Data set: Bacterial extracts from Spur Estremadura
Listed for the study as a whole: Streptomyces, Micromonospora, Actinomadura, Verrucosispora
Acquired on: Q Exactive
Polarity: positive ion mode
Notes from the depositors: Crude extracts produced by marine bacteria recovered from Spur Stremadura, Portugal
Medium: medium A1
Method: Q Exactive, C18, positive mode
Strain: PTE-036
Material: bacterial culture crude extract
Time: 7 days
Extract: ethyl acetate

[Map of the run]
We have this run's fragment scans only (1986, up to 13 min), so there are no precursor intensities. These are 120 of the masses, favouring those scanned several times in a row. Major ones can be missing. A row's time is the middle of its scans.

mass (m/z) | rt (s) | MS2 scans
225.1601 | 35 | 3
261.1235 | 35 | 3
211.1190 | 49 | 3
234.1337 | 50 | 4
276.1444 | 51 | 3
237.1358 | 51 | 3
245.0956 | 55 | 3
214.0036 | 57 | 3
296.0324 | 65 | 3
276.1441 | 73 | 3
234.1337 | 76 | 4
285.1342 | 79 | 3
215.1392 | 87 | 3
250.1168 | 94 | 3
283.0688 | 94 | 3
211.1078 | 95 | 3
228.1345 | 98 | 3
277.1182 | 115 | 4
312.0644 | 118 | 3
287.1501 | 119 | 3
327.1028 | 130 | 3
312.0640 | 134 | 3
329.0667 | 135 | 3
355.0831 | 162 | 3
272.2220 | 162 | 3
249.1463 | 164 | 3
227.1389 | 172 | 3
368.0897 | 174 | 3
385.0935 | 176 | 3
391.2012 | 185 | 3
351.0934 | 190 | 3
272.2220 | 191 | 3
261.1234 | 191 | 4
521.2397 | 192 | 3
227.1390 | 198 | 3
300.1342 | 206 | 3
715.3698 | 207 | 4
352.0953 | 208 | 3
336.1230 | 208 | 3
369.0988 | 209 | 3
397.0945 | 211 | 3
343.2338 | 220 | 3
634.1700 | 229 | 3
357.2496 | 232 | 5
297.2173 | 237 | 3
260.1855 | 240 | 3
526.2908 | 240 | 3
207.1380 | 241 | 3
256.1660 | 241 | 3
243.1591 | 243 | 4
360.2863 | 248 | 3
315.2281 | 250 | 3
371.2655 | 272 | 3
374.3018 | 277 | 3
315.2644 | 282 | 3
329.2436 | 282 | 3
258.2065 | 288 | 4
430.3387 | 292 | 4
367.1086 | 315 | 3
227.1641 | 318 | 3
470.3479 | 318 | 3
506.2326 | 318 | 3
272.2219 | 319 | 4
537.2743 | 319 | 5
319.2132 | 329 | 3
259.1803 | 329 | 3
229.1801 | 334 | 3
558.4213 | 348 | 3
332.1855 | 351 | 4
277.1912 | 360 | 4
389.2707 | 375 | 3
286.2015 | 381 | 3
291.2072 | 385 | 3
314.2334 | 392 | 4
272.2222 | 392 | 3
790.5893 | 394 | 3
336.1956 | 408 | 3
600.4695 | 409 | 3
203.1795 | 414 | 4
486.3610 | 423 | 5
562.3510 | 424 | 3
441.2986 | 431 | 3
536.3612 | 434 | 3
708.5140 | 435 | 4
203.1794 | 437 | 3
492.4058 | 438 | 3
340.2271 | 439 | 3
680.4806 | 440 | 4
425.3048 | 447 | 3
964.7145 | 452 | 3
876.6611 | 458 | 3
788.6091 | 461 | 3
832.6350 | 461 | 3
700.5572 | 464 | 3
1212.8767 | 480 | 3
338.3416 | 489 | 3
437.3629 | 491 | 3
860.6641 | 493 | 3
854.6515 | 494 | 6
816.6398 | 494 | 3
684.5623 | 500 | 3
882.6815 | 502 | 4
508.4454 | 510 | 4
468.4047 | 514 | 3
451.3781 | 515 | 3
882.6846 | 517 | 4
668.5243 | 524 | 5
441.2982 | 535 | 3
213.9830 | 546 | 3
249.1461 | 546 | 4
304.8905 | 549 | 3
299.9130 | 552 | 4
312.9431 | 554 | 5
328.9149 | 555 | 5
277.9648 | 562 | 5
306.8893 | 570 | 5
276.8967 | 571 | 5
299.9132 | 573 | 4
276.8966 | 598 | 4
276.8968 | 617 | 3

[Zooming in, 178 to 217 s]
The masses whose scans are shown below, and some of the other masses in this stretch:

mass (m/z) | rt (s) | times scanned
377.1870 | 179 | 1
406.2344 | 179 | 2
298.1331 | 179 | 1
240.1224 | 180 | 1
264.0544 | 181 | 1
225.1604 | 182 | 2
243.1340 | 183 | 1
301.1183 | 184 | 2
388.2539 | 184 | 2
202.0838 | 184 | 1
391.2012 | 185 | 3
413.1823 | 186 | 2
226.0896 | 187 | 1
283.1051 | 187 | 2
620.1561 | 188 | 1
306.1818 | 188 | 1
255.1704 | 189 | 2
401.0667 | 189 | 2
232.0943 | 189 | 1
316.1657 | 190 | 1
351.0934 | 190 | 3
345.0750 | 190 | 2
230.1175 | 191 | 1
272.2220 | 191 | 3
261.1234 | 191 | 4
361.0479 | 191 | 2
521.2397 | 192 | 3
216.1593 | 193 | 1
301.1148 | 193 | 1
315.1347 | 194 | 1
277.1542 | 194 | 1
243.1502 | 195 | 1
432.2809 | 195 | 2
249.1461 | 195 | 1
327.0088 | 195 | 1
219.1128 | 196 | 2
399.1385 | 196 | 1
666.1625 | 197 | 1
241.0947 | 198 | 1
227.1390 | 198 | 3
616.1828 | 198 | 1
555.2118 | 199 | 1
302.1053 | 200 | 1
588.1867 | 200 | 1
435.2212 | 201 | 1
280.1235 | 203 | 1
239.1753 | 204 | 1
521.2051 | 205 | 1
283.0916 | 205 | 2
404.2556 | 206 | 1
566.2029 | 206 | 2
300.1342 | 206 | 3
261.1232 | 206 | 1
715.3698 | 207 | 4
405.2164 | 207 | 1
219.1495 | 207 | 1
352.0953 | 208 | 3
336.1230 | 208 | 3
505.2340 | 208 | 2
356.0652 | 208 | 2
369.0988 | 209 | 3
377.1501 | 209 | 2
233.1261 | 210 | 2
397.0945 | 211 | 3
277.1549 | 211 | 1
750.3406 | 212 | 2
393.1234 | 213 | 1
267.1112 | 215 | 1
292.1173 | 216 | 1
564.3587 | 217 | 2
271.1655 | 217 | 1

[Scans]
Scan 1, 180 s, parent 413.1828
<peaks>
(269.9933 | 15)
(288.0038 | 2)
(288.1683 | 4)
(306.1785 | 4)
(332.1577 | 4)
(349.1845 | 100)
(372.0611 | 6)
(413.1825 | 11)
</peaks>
Best ion formula, uncertain: C16H30N4NaO5S+. Estimated probability 0.58.
Assigned peaks:
  349.1845 C15H26N4NaO4+
  413.1825 C16H30N4NaO5S+ (precursor)

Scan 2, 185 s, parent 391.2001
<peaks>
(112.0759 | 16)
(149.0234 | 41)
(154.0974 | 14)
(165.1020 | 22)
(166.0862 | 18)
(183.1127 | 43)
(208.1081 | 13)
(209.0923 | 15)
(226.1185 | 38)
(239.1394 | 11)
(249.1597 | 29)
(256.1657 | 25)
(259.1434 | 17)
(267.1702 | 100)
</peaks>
Small ions: 165.1020 C9H13N2O+, 154.0974 C7H12N3O+, 112.0759 C6H10NO+. Formula: undetermined. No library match.

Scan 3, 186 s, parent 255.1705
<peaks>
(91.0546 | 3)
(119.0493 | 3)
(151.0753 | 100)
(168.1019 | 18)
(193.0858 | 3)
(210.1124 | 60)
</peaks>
C13H23N2O3+; most likely C13H19NO3 as [M+NH4]+. No structure assigned. Estimated probability 0.86.
Possible structures for C13H19NO3 [M+NH4]+ (probability):
  CCCC(=O)NCCc1ccc(O)c(OC)c1 (in silico): 0.15
  COc1cc(CCNC(=O)C(C)C)ccc1O (in silico): 0.06
  other: 0.79
Assigned peaks:
  151.0753 C9H11O2+
  168.1019 C9H14NO2+
  210.1124 C11H16NO3+

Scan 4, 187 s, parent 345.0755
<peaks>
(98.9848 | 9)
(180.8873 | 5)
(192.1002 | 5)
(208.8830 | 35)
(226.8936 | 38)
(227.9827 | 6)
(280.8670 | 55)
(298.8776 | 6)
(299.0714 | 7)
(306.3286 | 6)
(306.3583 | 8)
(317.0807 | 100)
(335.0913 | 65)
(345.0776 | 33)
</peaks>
Likely inorganic or metal-containing ion. Estimated probability 0.80.

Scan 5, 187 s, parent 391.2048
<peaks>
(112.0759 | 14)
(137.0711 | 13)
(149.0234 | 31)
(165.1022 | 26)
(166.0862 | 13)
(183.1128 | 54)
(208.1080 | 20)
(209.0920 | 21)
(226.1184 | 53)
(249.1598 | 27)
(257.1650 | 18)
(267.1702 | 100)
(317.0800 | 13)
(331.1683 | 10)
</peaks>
Small ions: 165.1022 C9H13N2O+, 137.0711 C7H9N2O+, 112.0759 C6H10NO+. Formula: undetermined. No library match.

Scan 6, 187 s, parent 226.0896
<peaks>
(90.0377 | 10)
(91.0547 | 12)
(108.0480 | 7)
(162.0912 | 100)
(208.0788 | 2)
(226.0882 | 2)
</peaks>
C11H16NO2S+; most likely C11H15NO2S as [M+H]+. No structure assigned. Estimated probability 0.95. Likely class: Benzene and substituted derivatives.
Possible structures for C11H15NO2S [M+H]+ (probability):
  CS(=O)CCNC(=O)Cc1ccccc1 (in silico): 0.20
  other: 0.80
Assigned peaks:
  90.0377 C3H8NS+
  91.0547 C7H7+
  108.0480 C3H10NOS+
  162.0912 C10H12NO+
  226.0882 C11H16NO2S+ (precursor)

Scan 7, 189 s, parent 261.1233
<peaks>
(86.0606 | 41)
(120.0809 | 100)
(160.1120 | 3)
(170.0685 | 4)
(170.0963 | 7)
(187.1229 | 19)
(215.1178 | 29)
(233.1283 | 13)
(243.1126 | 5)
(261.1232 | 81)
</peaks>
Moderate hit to cyclo(-L-Phe-D-6-Hyp), c1ccccc1CC1NC(=O)C2(O)CCCN2C1=O; C14H16N2O3 as [M+H]+. The formula is firmer than the structure. Compound class: Carboxylic acids and derivatives.
Assigned peaks:
  86.0606 C4H8NO+
  120.0809 C8H10N+
  160.1120 C11H14N+
  170.0963 C12H12N+
  187.1229 C12H15N2+
  215.1178 C13H15N2O+
  261.1232 C14H17N2O3+ (precursor)

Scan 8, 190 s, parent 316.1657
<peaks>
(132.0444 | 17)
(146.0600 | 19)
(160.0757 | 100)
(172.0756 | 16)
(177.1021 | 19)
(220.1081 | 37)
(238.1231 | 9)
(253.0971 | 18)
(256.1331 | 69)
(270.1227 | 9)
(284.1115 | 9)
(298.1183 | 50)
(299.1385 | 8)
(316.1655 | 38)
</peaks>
Best ion formula, uncertain: C17H22N3O3+. Estimated probability 0.61.
Assigned peaks:
  132.0444 C8H6NO+
  146.0600 C9H8NO+
  160.0757 C10H10NO+
  172.0756 C11H10NO+
  177.1021 C10H13N2O+
  220.1081 C11H14N3O2+
  238.1231 C16H16NO+
  253.0971 C15H13N2O2+
  256.1331 C16H18NO2+
  299.1385 C17H19N2O3+
  316.1655 C17H22N3O3+ (precursor)

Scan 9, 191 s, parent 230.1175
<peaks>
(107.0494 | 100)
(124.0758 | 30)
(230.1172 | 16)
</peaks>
Ion formula C14H16NO2+; adduct and structure open. Estimated probability 1.00.
Assigned peaks:
  107.0494 C7H7O+
  124.0758 C7H10NO+
  230.1172 C14H16NO2+ (precursor)

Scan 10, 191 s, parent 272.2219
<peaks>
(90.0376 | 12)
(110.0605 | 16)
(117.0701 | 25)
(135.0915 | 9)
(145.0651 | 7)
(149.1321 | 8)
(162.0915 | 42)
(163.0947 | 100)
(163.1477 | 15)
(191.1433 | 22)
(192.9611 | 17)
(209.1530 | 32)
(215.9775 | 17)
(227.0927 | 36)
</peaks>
Best ion formula, uncertain: C15H30NO3+.

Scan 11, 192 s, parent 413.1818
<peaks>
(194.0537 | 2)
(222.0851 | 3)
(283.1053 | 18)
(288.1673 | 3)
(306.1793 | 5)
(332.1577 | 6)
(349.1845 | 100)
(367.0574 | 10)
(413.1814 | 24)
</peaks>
Best ion formula, uncertain: C16H30N4NaO5S+. Estimated probability 0.58.
Assigned peaks:
  306.1793 C14H25N3NaO3+
  349.1845 C15H26N4NaO4+
  413.1814 C16H30N4NaO5S+ (precursor)

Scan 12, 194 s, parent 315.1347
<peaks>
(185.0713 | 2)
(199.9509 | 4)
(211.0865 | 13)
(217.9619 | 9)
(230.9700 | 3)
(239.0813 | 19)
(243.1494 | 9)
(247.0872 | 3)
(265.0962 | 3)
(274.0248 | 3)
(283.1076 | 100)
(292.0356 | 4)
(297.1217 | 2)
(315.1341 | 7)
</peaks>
C17H19N2O4+; most likely C17H18N2O4 as [M+H]+. No structure assigned. Estimated probability 0.96. Likely class: Harmala alkaloids.
Possible structures for C17H18N2O4 [M+H]+ (probability):
  COC(CC(=O)c1nccc2c1[nH]c1ccccc12)C(O)CO (in silico): 0.18
  other: 0.82
Assigned peaks:
  211.0865 C13H11N2O+
  239.0813 C14H11N2O2+
  243.1494 C15H19N2O+
  283.1076 C16H15N2O3+
  315.1341 C17H19N2O4+ (precursor)

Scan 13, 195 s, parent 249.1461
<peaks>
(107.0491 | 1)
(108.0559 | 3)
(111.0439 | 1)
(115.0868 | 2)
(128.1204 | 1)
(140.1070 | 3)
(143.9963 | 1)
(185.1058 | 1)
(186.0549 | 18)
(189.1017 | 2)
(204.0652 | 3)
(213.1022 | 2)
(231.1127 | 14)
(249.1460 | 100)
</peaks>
Small ions: 140.1070 C8H14NO+, 115.0868 C5H11N2O+, 108.0559 C5H6N3+. Formula: undetermined. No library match.

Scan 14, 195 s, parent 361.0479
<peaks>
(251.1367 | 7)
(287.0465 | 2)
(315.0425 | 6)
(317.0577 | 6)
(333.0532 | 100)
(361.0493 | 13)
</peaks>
Precursor loses CO to 333.0532. Formula candidates: C18H14ClO6+, score 0.30. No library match.

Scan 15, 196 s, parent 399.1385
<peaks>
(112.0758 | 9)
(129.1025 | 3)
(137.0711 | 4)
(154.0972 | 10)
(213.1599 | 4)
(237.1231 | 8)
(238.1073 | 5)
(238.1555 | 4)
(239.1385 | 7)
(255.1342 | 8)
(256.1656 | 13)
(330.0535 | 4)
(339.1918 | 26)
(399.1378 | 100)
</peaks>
Small ions: 154.0972 C7H12N3O+, 137.0711 C7H9N2O+, 129.1025 C6H13N2O+, 112.0758 C6H10NO+. Formula: undetermined. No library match.

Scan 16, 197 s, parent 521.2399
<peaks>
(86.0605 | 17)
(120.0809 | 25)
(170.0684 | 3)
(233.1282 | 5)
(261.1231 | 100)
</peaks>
Comes out with scan 7, and the two masses fit one molecule, C14H16N2O3, as [M+H]+ there and [2M+H]+ here. So this ion is probably C28H33N4O6+.
Assigned peaks:
  86.0605 C4H8NO+
  120.0809 C8H10N+
  233.1282 C13H17N2O2+
  261.1231 C14H17N2O3+

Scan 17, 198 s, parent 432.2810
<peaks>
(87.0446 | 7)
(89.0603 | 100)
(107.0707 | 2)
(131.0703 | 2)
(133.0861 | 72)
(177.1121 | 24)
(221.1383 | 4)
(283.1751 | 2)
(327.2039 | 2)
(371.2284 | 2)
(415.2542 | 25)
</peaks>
Likely Nonaethylene glycol, OCCOCCOCCOCCOCCOCCOCCOCCOCCO (C18H38O10, [M+NH4]+). Estimated probability 0.88. Likely class: Organooxygen compounds.
Possible structures for C18H38O10 [M+NH4]+ (probability):
  Nonaethylene glycol, OCCOCCOCCOCCOCCOCCOCCOCCOCCO: 0.88
  other: 0.12
Assigned peaks:
  87.0446 C4H7O2+
  89.0603 C4H9O2+ (*CCOCCO)
  133.0861 C6H13O3+ (*CCOCCOCCO)
  177.1121 C8H17O4+ (*CCOCCOCCOCCO)
  221.1383 C10H21O5+ (*CCOCCOCCOCCOCCO)
  415.2542 C18H39O10+

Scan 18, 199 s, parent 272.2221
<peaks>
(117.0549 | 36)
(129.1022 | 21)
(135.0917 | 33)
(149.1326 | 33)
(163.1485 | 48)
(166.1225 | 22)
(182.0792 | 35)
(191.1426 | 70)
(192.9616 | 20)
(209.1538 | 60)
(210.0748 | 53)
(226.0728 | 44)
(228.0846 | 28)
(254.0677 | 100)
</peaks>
Ion formula C15H30NO3+; adduct and structure open.

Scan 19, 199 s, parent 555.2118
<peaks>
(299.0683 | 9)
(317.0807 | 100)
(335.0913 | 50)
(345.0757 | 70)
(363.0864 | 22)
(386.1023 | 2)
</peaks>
Formula candidates: C24H35N4O9S+, score 0.16. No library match.

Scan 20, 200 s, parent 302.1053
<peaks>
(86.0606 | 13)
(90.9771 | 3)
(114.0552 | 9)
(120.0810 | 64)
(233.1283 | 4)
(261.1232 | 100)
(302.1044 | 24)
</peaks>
Best ion formula, uncertain: C12H17N5NaOS+. Another ion of the same compound would help confirm this.

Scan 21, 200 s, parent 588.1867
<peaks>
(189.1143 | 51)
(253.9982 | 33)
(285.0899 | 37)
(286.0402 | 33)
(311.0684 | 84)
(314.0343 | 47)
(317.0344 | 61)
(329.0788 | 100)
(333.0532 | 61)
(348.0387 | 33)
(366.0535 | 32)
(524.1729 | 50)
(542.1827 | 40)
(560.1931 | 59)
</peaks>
Precursor loses CO to 560.1931, CH2O2 to 542.1827. Formula: undetermined. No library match.

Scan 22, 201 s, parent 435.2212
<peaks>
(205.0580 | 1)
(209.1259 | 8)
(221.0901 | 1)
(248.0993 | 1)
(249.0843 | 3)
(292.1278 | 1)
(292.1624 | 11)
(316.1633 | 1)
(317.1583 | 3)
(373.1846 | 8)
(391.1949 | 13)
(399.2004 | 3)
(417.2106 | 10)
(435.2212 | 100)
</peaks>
Best ion formula, uncertain: C19H32N4NaO6+. Estimated probability 0.76.
Assigned peaks:
  205.0580 C8H10N2NaO3+
  209.1259 C9H18N2NaO2+
  221.0901 C9H14N2NaO3+
  249.0843 C10H14N2NaO4+
  292.1278 C12H19N3NaO4+
  292.1624 C13H23N3NaO3+
  316.1633 C15H23N3NaO3+
  317.1583 C14H22N4NaO3+
  373.1846 C17H26N4NaO4+
  391.1949 C17H28N4NaO5+
  417.2106 C19H30N4NaO5+
  435.2212 C19H32N4NaO6+ (precursor)

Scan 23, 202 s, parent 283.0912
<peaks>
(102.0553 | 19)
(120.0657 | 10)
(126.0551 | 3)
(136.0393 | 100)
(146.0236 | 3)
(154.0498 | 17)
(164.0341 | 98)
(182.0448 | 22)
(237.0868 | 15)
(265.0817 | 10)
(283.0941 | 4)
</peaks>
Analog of methyl 2-[(3-formamido-2-hydroxybenzoyl)amino]-3-hydroxybutanoate (COC(=O)C(NC(=O)c1cccc(NC=O)c1O)C(C)O); mass difference -14.0157, -CH2. Formula C12H14N2O6, [M+H]+. The formula is firmer than the structure.
Assigned peaks:
  102.0553 C4H8NO2+
  120.0657 C4H10NO3+
  126.0551 C6H8NO2+
  136.0393 C7H6NO2+
  154.0498 C7H8NO3+
  164.0341 C8H6NO3+
  182.0448 C8H8NO4+
  237.0868 C11H13N2O4+
  265.0817 C12H13N2O5+
  283.0941 C12H15N2O6+ (precursor)

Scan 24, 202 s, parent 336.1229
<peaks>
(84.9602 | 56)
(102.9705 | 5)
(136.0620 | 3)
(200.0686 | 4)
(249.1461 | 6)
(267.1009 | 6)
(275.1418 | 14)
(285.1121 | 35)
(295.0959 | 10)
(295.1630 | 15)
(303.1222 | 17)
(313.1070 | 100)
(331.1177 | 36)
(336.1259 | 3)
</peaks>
Reads as calcium adduct ion (CaC14H22N3O4+). Estimated probability 0.66.

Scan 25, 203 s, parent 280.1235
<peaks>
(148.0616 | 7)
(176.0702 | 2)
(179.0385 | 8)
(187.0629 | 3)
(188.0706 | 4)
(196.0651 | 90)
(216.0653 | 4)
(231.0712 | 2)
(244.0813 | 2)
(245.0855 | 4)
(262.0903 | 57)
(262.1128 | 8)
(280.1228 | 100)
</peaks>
C12H18N5OS+; most likely C12H17N5OS as [M+H]+. No structure assigned. Estimated probability 0.88.
Possible structures for C12H17N5OS [M+H]+ (probability):
  CSc1nc(NCC=C(C)CO)c2c(ncn2C)n1: 0.19
  CSc1nc(NCC=C(C)CO)c2ncn(C)c2n1 (in silico): 0.06
  CSc1nc(N(C)CC=C(C)CO)c2[nH]cnc2n1 (in silico): 0.04
  other: 0.71
Assigned peaks:
  148.0616 C6H6N5+
  179.0385 C7H7N4S+
  196.0651 C7H10N5S+
  245.0855 C12H13N4S+
  262.1128 C12H16N5S+
  280.1228 C12H18N5OS+ (precursor)

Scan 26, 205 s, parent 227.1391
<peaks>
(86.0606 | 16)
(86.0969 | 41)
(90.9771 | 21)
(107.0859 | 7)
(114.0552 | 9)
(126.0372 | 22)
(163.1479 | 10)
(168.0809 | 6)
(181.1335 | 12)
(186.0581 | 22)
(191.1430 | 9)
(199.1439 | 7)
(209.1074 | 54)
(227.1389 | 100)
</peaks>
C11H19N2O3+; most likely C11H18N2O3 as [M+H]+. No structure assigned.

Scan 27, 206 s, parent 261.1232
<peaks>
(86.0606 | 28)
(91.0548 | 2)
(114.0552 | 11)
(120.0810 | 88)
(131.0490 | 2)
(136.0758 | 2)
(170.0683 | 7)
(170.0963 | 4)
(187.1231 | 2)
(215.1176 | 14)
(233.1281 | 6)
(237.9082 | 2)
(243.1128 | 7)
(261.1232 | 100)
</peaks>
Level 3: C14H16N2O3 | [M+H]+ | cyclo(-L-Phe-D-6-Hyp) or isomer | O=C1NC(Cc2ccccc2)C(=O)N2CCCC12O The isomer cyclo(Phe-4-Hyp) (O=C1NC(Cc2ccccc2)C(=O)N2CC(O)CC12) fits about as well. Compound class: Organic acids and derivatives > Carboxylic acids and derivatives.
Assigned peaks:
  86.0606 C4H8NO+
  91.0548 C7H7+
  114.0552 C5H8NO2+
  120.0810 C8H10N+
  131.0490 C9H7O+
  170.0963 C12H12N+
  187.1231 C12H15N2+
  215.1176 C13H15N2O+
  261.1232 C14H17N2O3+ (precursor)

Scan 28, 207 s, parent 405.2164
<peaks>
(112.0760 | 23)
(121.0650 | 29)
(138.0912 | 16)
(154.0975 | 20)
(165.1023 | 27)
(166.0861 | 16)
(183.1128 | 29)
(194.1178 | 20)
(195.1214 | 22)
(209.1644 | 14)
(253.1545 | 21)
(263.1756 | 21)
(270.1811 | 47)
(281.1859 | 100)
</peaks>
Small ions: 165.1023 C9H13N2O+, 154.0975 C7H12N3O+, 138.0912 C8H12NO+, 121.0650 C8H9O+, 112.0760 C6H10NO+. Formula candidates: C17H33N4O5S+, score 0.23. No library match.

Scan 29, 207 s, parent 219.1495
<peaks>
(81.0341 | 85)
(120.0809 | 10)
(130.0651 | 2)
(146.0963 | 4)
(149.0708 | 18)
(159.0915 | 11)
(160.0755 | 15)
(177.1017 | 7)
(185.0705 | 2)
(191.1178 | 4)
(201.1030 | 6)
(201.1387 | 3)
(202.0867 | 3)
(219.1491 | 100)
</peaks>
C13H19N2O+; most likely C13H18N2O as [M+H]+. No structure assigned. Estimated probability 0.70.
Possible structures for C13H15NO [M+NH4]+ (probability):
  N-(furan-2-ylmethyl)-2,6-dimethylaniline, Cc1cccc(C)c1NCc1ccco1: 0.15
  N-(furan-2-ylmethyl)-2-phenylethanamine, c1ccc(CCNCc2ccco2)cc1: 0.04
  N-(furan-2-ylmethyl)-N-methyl-1-phenylmethanamine, CN(Cc1ccccc1)Cc1ccco1: 0.03
  other: 0.78
Assigned peaks:
  81.0341 C5H5O+
  120.0809 C8H10N+
  146.0963 C10H12N+
  149.0708 C8H9N2O+
  159.0915 C10H11N2+
  160.0755 C10H10NO+
  177.1017 C10H13N2O+
  191.1178 C11H15N2O+
  219.1491 C13H19N2O+ (precursor)

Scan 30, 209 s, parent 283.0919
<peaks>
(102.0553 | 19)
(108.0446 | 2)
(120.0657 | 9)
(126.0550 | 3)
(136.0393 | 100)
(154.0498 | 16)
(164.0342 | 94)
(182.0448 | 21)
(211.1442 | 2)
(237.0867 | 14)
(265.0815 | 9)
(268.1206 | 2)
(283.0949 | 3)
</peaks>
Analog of methyl 2-[(3-formamido-2-hydroxybenzoyl)amino]-3-hydroxybutanoate (COC(=O)C(NC(=O)c1cccc(NC=O)c1O)C(C)O); mass difference -14.0157, -CH2. Likely C12H14N2O6, observed as [M+H]+. The link is tentative.
Assigned peaks:
  102.0553 C4H8NO2+
  108.0446 C6H6NO+
  120.0657 C4H10NO3+
  126.0550 C6H8NO2+
  136.0393 C7H6NO2+
  154.0498 C7H8NO3+
  164.0342 C8H6NO3+
  182.0448 C8H8NO4+
  237.0867 C11H13N2O4+
  265.0815 C12H13N2O5+
  283.0949 C12H15N2O6+ (precursor)

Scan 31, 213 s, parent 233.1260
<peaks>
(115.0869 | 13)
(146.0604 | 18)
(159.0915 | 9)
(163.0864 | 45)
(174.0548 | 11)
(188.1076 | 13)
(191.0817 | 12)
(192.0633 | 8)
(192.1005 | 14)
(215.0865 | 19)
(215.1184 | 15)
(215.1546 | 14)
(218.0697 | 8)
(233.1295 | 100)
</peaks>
Best ion formula, uncertain: C11H18N2NaO2+. Another ion of the same compound would help confirm this.

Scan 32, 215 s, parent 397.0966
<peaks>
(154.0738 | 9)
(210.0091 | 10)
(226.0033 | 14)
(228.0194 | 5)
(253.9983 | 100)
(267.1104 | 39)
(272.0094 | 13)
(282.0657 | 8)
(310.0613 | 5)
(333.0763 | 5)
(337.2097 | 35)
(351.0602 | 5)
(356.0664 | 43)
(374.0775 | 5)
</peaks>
Reads as iron adduct ion (FeC17H25O7+). Estimated probability 0.53.

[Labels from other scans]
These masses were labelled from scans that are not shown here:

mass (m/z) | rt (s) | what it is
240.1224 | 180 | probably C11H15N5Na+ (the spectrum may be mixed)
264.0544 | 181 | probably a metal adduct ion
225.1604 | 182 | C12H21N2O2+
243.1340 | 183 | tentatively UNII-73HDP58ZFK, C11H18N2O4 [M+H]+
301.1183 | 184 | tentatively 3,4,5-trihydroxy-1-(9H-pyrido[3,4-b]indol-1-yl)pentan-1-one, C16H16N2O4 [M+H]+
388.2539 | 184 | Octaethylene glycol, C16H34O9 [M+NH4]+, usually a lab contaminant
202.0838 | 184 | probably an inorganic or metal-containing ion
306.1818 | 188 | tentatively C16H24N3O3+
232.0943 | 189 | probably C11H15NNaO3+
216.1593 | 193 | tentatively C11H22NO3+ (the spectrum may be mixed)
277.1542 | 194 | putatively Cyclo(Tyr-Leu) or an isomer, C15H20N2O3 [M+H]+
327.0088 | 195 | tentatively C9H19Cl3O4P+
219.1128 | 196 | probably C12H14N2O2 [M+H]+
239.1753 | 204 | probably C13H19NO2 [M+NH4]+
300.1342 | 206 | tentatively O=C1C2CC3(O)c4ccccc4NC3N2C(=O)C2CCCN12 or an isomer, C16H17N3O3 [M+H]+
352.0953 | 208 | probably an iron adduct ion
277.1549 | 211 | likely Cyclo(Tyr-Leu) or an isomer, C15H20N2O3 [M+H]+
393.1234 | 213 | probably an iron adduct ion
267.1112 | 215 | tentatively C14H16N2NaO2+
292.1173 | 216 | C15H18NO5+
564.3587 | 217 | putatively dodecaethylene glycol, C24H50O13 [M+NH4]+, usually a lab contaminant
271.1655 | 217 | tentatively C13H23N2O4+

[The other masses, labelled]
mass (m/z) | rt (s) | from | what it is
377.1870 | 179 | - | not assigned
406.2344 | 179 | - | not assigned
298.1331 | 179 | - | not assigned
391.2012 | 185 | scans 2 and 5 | not assigned
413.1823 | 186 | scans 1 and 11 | tentatively C16H30N4NaO5S+
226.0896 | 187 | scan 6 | probably C11H15NO2S [M+H]+
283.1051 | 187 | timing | probably [M+Na]+ of the molecule that gives 261.1234 (tentatively cyclo(-L-Phe-D-6-Hyp) or an isomer)
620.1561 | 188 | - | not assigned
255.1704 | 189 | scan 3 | probably C13H19NO3 [M+NH4]+
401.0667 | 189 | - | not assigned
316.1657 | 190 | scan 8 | tentatively C17H22N3O3+
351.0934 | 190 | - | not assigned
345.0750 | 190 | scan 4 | probably an inorganic or metal-containing ion
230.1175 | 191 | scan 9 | C14H16NO2+
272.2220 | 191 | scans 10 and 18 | tentatively C15H30NO3+
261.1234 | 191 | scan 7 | tentatively cyclo(-L-Phe-D-6-Hyp) or an isomer, C14H16N2O3 [M+H]+
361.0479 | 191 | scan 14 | not assigned
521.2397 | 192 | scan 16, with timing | probably [2M+H]+ of the molecule that gives 261.1234 (tentatively cyclo(-L-Phe-D-6-Hyp) or an isomer)
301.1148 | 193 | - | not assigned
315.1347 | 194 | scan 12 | probably C17H18N2O4 [M+H]+
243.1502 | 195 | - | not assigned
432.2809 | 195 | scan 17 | likely Nonaethylene glycol, C18H38O10 [M+NH4]+, usually a lab contaminant
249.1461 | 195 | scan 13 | not assigned
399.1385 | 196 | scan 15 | not assigned
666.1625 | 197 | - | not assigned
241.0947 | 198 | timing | probably [M+Na]+ of the molecule that gives 219.1128 (C12H14N2O2)
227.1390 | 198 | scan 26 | probably C11H18N2O3 [M+H]+
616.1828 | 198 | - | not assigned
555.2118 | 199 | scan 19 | not assigned
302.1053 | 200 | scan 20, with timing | probably [M+Na]+ of the molecule that gives 280.1235 (C12H17N5OS)
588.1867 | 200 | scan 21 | not assigned
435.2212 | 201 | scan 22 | tentatively C19H32N4NaO6+
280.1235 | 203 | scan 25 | probably C12H17N5OS [M+H]+
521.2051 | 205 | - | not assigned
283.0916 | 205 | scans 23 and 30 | probably C12H14N2O6 [M+H]+
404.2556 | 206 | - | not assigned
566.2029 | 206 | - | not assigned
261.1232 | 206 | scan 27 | tentatively cyclo(-L-Phe-D-6-Hyp) or an isomer, C14H16N2O3 [M+H]+
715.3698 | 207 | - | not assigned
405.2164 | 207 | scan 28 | not assigned
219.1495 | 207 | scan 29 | probably C13H18N2O [M+H]+
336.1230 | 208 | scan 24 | probably a calcium adduct ion
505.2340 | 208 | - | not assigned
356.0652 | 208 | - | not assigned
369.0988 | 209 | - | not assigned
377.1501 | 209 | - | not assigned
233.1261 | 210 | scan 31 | tentatively C11H18N2NaO2+
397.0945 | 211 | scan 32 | probably an iron adduct ion
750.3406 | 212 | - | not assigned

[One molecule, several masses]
- At 191 s, 3 masses probably come from one molecule, tentatively cyclo(-L-Phe-D-6-Hyp) or an isomer (C14H16N2O3): 261.1234 [M+H]+, 283.1051 [M+Na]+ and 521.2397 [2M+H]+.
- At 196 s, 2 masses probably come from one molecule, C12H14N2O2: 219.1128 [M+H]+ and 241.0947 [M+Na]+.
- At 203 s, 2 masses probably come from one molecule, C12H17N5OS: 280.1235 [M+H]+ and 302.1053 [M+Na]+.